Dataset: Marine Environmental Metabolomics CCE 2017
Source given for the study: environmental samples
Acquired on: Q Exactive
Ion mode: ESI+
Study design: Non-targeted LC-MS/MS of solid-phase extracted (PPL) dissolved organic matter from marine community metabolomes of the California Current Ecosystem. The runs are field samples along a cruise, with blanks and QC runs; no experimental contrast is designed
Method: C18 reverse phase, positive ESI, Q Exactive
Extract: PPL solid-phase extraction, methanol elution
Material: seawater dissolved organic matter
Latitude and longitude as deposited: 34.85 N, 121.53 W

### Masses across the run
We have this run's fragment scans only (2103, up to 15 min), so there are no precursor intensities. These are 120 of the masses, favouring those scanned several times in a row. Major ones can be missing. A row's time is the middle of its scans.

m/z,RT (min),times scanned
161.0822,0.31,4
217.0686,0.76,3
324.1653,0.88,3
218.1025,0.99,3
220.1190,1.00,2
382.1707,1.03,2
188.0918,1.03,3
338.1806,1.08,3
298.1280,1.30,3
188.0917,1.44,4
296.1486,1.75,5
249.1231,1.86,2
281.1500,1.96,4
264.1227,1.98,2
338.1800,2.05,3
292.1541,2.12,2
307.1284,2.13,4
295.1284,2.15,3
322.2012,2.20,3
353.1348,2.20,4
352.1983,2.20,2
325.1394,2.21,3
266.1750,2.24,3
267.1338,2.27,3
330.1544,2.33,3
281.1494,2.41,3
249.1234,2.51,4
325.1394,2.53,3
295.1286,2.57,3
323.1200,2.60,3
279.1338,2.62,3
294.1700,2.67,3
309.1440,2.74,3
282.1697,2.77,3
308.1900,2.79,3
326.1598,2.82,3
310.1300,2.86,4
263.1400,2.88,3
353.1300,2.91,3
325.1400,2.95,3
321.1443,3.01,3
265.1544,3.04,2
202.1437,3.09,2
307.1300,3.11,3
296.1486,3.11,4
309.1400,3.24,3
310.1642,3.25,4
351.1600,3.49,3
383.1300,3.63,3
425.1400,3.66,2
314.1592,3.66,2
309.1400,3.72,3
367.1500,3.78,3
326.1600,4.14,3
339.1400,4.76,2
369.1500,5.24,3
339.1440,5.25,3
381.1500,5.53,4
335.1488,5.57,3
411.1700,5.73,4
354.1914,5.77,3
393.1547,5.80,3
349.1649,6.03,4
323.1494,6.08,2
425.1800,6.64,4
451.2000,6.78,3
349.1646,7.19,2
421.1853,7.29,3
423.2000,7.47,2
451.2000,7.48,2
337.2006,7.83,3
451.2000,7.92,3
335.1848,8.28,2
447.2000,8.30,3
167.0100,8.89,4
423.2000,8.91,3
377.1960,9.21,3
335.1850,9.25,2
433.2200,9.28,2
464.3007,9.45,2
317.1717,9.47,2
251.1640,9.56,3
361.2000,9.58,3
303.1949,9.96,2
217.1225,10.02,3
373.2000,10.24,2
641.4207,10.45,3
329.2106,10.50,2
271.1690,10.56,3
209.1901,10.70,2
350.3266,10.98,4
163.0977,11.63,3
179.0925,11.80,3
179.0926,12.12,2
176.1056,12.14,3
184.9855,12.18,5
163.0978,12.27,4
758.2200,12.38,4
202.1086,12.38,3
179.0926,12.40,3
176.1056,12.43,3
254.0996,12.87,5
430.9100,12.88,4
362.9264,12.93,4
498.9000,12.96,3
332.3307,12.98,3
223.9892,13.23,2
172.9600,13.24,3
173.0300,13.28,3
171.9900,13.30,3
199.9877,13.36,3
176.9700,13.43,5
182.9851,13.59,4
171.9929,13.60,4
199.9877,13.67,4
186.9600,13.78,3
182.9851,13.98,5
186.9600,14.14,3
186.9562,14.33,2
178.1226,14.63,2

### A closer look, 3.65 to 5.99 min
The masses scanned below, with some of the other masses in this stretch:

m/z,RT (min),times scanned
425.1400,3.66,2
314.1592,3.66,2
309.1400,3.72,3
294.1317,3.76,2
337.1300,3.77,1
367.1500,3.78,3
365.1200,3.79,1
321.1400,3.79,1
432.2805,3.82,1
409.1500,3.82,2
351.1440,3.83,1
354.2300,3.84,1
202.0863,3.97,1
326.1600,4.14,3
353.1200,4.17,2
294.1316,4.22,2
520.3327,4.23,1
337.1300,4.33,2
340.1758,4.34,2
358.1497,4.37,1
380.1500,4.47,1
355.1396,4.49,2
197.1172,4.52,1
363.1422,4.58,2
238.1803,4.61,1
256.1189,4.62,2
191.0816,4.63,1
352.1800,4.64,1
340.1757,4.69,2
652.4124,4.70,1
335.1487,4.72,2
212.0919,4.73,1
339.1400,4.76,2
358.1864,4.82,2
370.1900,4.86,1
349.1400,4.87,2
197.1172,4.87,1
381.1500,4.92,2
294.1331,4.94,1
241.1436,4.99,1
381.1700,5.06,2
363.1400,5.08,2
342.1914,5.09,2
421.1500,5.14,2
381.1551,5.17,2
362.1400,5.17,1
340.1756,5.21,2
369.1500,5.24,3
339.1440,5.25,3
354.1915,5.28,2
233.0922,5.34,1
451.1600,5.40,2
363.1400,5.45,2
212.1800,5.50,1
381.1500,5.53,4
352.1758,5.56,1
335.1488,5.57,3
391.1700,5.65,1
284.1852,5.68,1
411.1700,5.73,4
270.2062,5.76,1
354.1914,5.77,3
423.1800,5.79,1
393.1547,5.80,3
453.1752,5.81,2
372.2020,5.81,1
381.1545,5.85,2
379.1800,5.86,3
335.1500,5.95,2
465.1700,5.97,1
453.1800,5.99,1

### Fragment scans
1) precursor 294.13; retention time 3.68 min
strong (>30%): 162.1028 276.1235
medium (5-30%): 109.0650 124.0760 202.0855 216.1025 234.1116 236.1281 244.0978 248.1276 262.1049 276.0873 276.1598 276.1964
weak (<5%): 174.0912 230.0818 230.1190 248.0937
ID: By mass alone: 124.0760 C7H10NO+, 109.0650 C7H9O+.

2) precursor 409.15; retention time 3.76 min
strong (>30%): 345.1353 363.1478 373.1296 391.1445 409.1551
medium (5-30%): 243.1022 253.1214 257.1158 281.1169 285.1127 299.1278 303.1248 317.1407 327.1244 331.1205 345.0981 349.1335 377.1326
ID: No annotation.

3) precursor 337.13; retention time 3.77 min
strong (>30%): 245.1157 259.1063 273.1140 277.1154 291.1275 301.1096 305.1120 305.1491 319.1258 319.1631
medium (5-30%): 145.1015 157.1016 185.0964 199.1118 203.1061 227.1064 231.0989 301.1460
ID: Not annotated.

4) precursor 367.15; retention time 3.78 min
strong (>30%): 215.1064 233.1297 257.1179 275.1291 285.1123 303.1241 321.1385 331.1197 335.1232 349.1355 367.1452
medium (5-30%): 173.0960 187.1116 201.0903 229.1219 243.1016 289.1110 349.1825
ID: Not annotated.

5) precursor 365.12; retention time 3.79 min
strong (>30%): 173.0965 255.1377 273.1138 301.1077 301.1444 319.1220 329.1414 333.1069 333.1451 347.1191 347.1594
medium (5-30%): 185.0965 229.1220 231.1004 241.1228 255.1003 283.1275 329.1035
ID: Reads as calcium adduct ion (CaC16H25N2O3S+).

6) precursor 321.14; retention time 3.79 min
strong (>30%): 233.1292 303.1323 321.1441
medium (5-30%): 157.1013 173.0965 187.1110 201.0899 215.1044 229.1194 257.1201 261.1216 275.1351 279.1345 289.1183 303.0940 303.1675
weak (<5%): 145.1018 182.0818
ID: Reads as calcium adduct ion (CaC11H27N3O3S+).

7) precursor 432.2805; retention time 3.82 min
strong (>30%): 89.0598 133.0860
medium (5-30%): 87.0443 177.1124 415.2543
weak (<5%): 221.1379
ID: By mass alone: 133.0860 C6H13O3+, 89.0598 C4H9O2+, 87.0443 C4H7O2+. Often a marker: 133.0860 (polyethylene glycol unit), 89.0598 (polyethylene glycol unit); isomers are possible.

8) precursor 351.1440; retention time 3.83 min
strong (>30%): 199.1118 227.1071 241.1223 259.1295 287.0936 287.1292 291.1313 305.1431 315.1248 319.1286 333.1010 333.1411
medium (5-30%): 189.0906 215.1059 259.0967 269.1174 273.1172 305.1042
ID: Not annotated.

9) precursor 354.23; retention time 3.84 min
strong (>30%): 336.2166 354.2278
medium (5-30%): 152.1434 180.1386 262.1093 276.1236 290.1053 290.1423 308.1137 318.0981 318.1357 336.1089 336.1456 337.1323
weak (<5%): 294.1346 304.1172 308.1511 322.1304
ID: Reads as calcium adduct ion (CaC16H37NO3Na+).

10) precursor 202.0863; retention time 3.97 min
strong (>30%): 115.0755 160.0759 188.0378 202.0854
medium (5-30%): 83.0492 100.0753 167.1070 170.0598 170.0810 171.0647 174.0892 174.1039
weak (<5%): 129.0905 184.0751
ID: By mass alone: 83.0492 C5H7O+.

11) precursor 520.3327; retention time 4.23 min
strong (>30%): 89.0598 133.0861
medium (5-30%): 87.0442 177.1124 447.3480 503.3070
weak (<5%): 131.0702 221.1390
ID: [M+NH4]+, C22H46O12, OCCOCCOCCOCCOCCOCCOCCOCCOCCOCCOCCO, undecaethylene glycol [level 2].
Assigned peaks:
- m/z 87.0442 C4H7O2+
- m/z 89.0598 C4H9O2+ from *CCOCCO
- m/z 131.0702 C6H11O3+
- m/z 133.0861 C6H13O3+ from *CCOCCOCCO
- m/z 177.1124 C8H17O4+ from *CCOCCOCCOCCO
- m/z 221.1390 C10H21O5+ from *CCOCCOCCOCCOCCO
- m/z 503.3070 C22H47O12+ loss of NH3

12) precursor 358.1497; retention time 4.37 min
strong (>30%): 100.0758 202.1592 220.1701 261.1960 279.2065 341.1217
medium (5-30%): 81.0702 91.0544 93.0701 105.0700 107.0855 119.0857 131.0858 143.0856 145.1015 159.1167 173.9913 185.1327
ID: By mass alone: 143.0856 C11H11+, 131.0858 C10H11+, 119.0857 C9H11+, 107.0855 C8H11+, 105.0700 C8H9+, 100.0758 C5H10NO+, 93.0701 C7H9+, 91.0544 C7H7+, 81.0702 C6H9+.

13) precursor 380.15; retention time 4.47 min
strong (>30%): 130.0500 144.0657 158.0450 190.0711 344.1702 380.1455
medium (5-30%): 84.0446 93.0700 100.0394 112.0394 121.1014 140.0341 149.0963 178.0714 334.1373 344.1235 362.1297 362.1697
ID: By mass alone: 149.0963 C10H13O+, 144.0657 C6H10NO3+, 140.0341 C6H6NO3+, 130.0500 C5H8NO3+, 121.1014 C9H13+, 112.0394 C5H6NO2+, 100.0394 C4H6NO2+, 93.0700 C7H9+, 84.0446 C4H6NO+.

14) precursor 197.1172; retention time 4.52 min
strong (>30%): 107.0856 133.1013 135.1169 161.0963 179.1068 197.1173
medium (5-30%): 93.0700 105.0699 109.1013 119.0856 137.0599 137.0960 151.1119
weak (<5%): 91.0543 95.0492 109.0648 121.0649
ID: Level 2: Loliolide | C11H16O3 | [M+H]+ | CC1(C)CC(O)CC2(C)OC(=O)C=C12 Regioisomers cannot be ruled out by MS2.
Assigned peaks:
- m/z 91.0543 C7H7+ loss of C4H10O3
- m/z 93.0700 C7H9+ loss of C4H8O3
- m/z 95.0492 C6H7O+ loss of C5H10O2
- m/z 105.0699 C8H9+ loss of C3H8O3
- m/z 107.0856 C8H11+ loss of C3H6O3
- m/z 109.0648 C7H9O+ loss of C4H8O2
- m/z 109.1013 C8H13+ loss of C3H4O3
- m/z 119.0856 C9H11+ loss of C2H6O3
- m/z 121.0649 C8H9O+ loss of C3H8O2
- m/z 133.1013 C10H13+ loss of CH2O2 + H2O
- m/z 135.1169 C10H15+ loss of CH2O3
- m/z 137.0599 C8H9O2+ loss of C3H8O
- m/z 137.0960 C9H13O+ loss of C2H4O2
- m/z 151.1119 C10H15O+ loss of CH2O2
- m/z 161.0963 C11H13O+ loss of 2 H2O
- m/z 179.1068 C11H15O2+ loss of H2O
- m/z 197.1173 C11H17O3+ precursor

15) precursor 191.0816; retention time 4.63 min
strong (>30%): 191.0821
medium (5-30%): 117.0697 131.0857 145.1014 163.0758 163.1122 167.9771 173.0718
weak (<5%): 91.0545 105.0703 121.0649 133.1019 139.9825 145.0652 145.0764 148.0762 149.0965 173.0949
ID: By mass alone: 145.0764 C9H9N2+, 121.0649 C8H9O+, 117.0697 C9H9+, 105.0703 C8H9+, 91.0545 C7H7+. Often a marker: 91.0545 (benzyl or tropylium); isomers are possible.

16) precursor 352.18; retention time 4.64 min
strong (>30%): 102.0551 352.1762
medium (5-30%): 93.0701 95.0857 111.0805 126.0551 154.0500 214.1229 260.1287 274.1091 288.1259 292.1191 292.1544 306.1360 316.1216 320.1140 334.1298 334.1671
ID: Reads as calcium adduct ion (CaC17H30NO4+).

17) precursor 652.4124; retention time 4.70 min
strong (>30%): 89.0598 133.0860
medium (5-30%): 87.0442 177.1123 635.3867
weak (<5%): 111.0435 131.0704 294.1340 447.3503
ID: Level 3: C28H58O15 | [M+NH4]+ | HO-PEG14-OH or isomer | OCCOCCOCCOCCOCCOCCOCCOCCOCCOCCOCCOCCOCCOCCO.
Assigned peaks:
- m/z 87.0442 C4H7O2+
- m/z 89.0598 C4H9O2+
- m/z 131.0704 C6H11O3+
- m/z 133.0860 C6H13O3+
- m/z 177.1123 C8H17O4+
- m/z 635.3867 C28H59O15+ loss of NH3

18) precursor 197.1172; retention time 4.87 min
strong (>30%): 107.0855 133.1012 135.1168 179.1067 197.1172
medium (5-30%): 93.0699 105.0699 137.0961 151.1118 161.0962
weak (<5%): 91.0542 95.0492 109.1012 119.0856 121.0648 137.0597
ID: Neutral formula C11H16O3 ([M+H]+); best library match Loliolide, SMILES CC1(C)CC(O)CC2(C)OC(=O)C=C12.
Assigned peaks:
- m/z 91.0542 C7H7+ loss of C4H10O3
- m/z 93.0699 C7H9+ loss of C4H8O3
- m/z 95.0492 C6H7O+ loss of C5H10O2
- m/z 105.0699 C8H9+ loss of C3H8O3
- m/z 107.0855 C8H11+ loss of C3H6O3
- m/z 109.1012 C8H13+ loss of C3H4O3
- m/z 119.0856 C9H11+ loss of C2H6O3
- m/z 121.0648 C8H9O+ loss of C3H8O2
- m/z 133.1012 C10H13+ loss of CH2O2 + H2O
- m/z 135.1168 C10H15+ loss of CH2O3
- m/z 137.0597 C8H9O2+ loss of C3H8O
- m/z 137.0961 C9H13O+ loss of C2H4O2
- m/z 151.1118 C10H15O+ loss of CH2O2
- m/z 161.0962 C11H13O+ loss of 2 H2O
- m/z 179.1067 C11H15O2+ loss of H2O
- m/z 197.1172 C11H17O3+ precursor

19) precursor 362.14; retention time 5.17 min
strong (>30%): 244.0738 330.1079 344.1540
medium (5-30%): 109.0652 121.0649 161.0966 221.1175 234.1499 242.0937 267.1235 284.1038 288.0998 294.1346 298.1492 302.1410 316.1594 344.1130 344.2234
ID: By mass alone: 121.0649 C8H9O+, 109.0652 C7H9O+.

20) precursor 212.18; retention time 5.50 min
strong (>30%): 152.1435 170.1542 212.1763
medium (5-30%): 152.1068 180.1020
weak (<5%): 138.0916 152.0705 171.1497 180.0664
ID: No confident match or formula.

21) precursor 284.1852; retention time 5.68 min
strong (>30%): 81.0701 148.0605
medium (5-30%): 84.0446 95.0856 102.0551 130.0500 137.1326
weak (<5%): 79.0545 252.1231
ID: [M]+ of N-geranyl-L-glutamic acid (C15H26NO4); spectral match. CC(C)=CCCC(C)=CC[NH2+]C(CCC(=O)O)C(=O)O A positional isomer or stereoisomer could give the same spectrum.
Assigned peaks:
- m/z 79.0545 C6H7+
- m/z 81.0701 C6H9+
- m/z 84.0446 C4H6NO+
- m/z 95.0856 C7H11+ loss of C8H15NO4
- m/z 102.0551 C4H8NO2+ loss of C11H18O2
- m/z 130.0500 C5H8NO3+ loss of C10H18O
- m/z 137.1326 C10H17+ from *CC=C(C)CCC=C(C)C
- m/z 148.0605 C5H10NO4+ loss of C10H16

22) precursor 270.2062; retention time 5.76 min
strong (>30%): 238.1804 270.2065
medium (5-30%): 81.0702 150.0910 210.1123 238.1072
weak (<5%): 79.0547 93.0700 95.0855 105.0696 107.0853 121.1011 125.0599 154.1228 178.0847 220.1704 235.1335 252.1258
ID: By mass alone: 154.1228 C9H16NO+, 125.0599 C7H9O2+, 121.1011 C9H13+, 107.0853 C8H11+, 95.0855 C7H11+, 93.0700 C7H9+, 81.0702 C6H9+, 79.0547 C6H7+.

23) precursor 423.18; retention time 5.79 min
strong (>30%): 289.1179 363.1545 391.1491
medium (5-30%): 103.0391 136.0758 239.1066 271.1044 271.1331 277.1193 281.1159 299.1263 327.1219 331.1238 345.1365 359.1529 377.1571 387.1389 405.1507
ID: By mass alone: 136.0758 C8H10NO+, 103.0391 C4H7O3+.

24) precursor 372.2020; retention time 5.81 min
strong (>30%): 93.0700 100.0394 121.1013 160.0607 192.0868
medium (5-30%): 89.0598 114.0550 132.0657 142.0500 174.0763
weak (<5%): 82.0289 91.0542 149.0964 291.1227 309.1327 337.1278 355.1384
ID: By mass alone: 142.0500 C6H8NO3+, 132.0657 C5H10NO3+, 121.1013 C9H13+, 114.0550 C5H8NO2+, 100.0394 C4H6NO2+, 93.0700 C7H9+, 89.0598 C4H9O2+.

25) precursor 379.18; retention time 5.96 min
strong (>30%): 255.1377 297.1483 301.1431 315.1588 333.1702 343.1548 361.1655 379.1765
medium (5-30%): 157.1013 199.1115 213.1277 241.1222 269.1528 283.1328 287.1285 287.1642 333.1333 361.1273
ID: Reads as calcium adduct ion (CaC16H34NO4Cl+).

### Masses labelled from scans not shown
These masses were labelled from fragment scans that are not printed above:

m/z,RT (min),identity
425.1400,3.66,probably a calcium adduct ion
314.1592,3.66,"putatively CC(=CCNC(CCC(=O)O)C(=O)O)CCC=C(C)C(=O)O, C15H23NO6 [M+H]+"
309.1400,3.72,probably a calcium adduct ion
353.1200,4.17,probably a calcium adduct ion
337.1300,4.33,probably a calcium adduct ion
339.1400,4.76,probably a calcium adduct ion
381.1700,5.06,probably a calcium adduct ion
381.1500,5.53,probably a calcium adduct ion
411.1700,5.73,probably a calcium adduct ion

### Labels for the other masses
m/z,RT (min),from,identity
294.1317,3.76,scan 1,unknown
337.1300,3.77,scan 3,unknown
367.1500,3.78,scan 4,unknown
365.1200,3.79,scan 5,probably a calcium adduct ion
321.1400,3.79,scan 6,probably a calcium adduct ion
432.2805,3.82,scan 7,unknown
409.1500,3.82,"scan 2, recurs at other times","unknown (perhaps background, or a peak's tail)"
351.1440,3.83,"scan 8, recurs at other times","unknown (perhaps background, or a peak's tail)"
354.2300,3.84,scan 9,probably a calcium adduct ion
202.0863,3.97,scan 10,unknown
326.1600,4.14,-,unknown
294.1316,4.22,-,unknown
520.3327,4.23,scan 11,"putatively undecaethylene glycol, C22H46O12 [M+NH4]+, usually a lab contaminant"
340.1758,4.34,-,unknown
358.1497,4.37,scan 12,unknown
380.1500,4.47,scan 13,unknown
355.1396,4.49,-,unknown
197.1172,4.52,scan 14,"putatively Loliolide, C11H16O3 [M+H]+"
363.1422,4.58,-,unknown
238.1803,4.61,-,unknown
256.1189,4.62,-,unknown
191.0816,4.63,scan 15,unknown
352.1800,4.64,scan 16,probably a calcium adduct ion
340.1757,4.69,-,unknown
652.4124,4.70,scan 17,"tentatively HO-PEG14-OH or an isomer, C28H58O15 [M+NH4]+, usually a lab contaminant"
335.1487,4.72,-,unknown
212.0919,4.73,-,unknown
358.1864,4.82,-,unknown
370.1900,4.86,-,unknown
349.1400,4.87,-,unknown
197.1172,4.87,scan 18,"putatively Loliolide, C11H16O3 [M+H]+"
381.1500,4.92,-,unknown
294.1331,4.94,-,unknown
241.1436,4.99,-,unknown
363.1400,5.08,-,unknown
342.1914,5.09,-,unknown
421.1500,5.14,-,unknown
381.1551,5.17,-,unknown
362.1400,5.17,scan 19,unknown
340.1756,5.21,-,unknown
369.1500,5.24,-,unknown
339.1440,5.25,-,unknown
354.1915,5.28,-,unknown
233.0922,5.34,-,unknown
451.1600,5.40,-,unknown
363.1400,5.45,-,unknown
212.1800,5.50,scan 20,unknown
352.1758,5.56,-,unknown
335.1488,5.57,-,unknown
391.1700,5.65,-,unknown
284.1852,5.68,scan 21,"putatively N-geranyl-L-glutamic acid, C15H26NO4 [M]+"
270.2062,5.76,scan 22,unknown
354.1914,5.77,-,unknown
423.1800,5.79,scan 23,unknown
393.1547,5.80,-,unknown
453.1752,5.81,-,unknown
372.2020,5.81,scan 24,unknown
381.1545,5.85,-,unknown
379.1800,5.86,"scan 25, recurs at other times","probably a calcium adduct ion (perhaps background, or a peak's tail)"
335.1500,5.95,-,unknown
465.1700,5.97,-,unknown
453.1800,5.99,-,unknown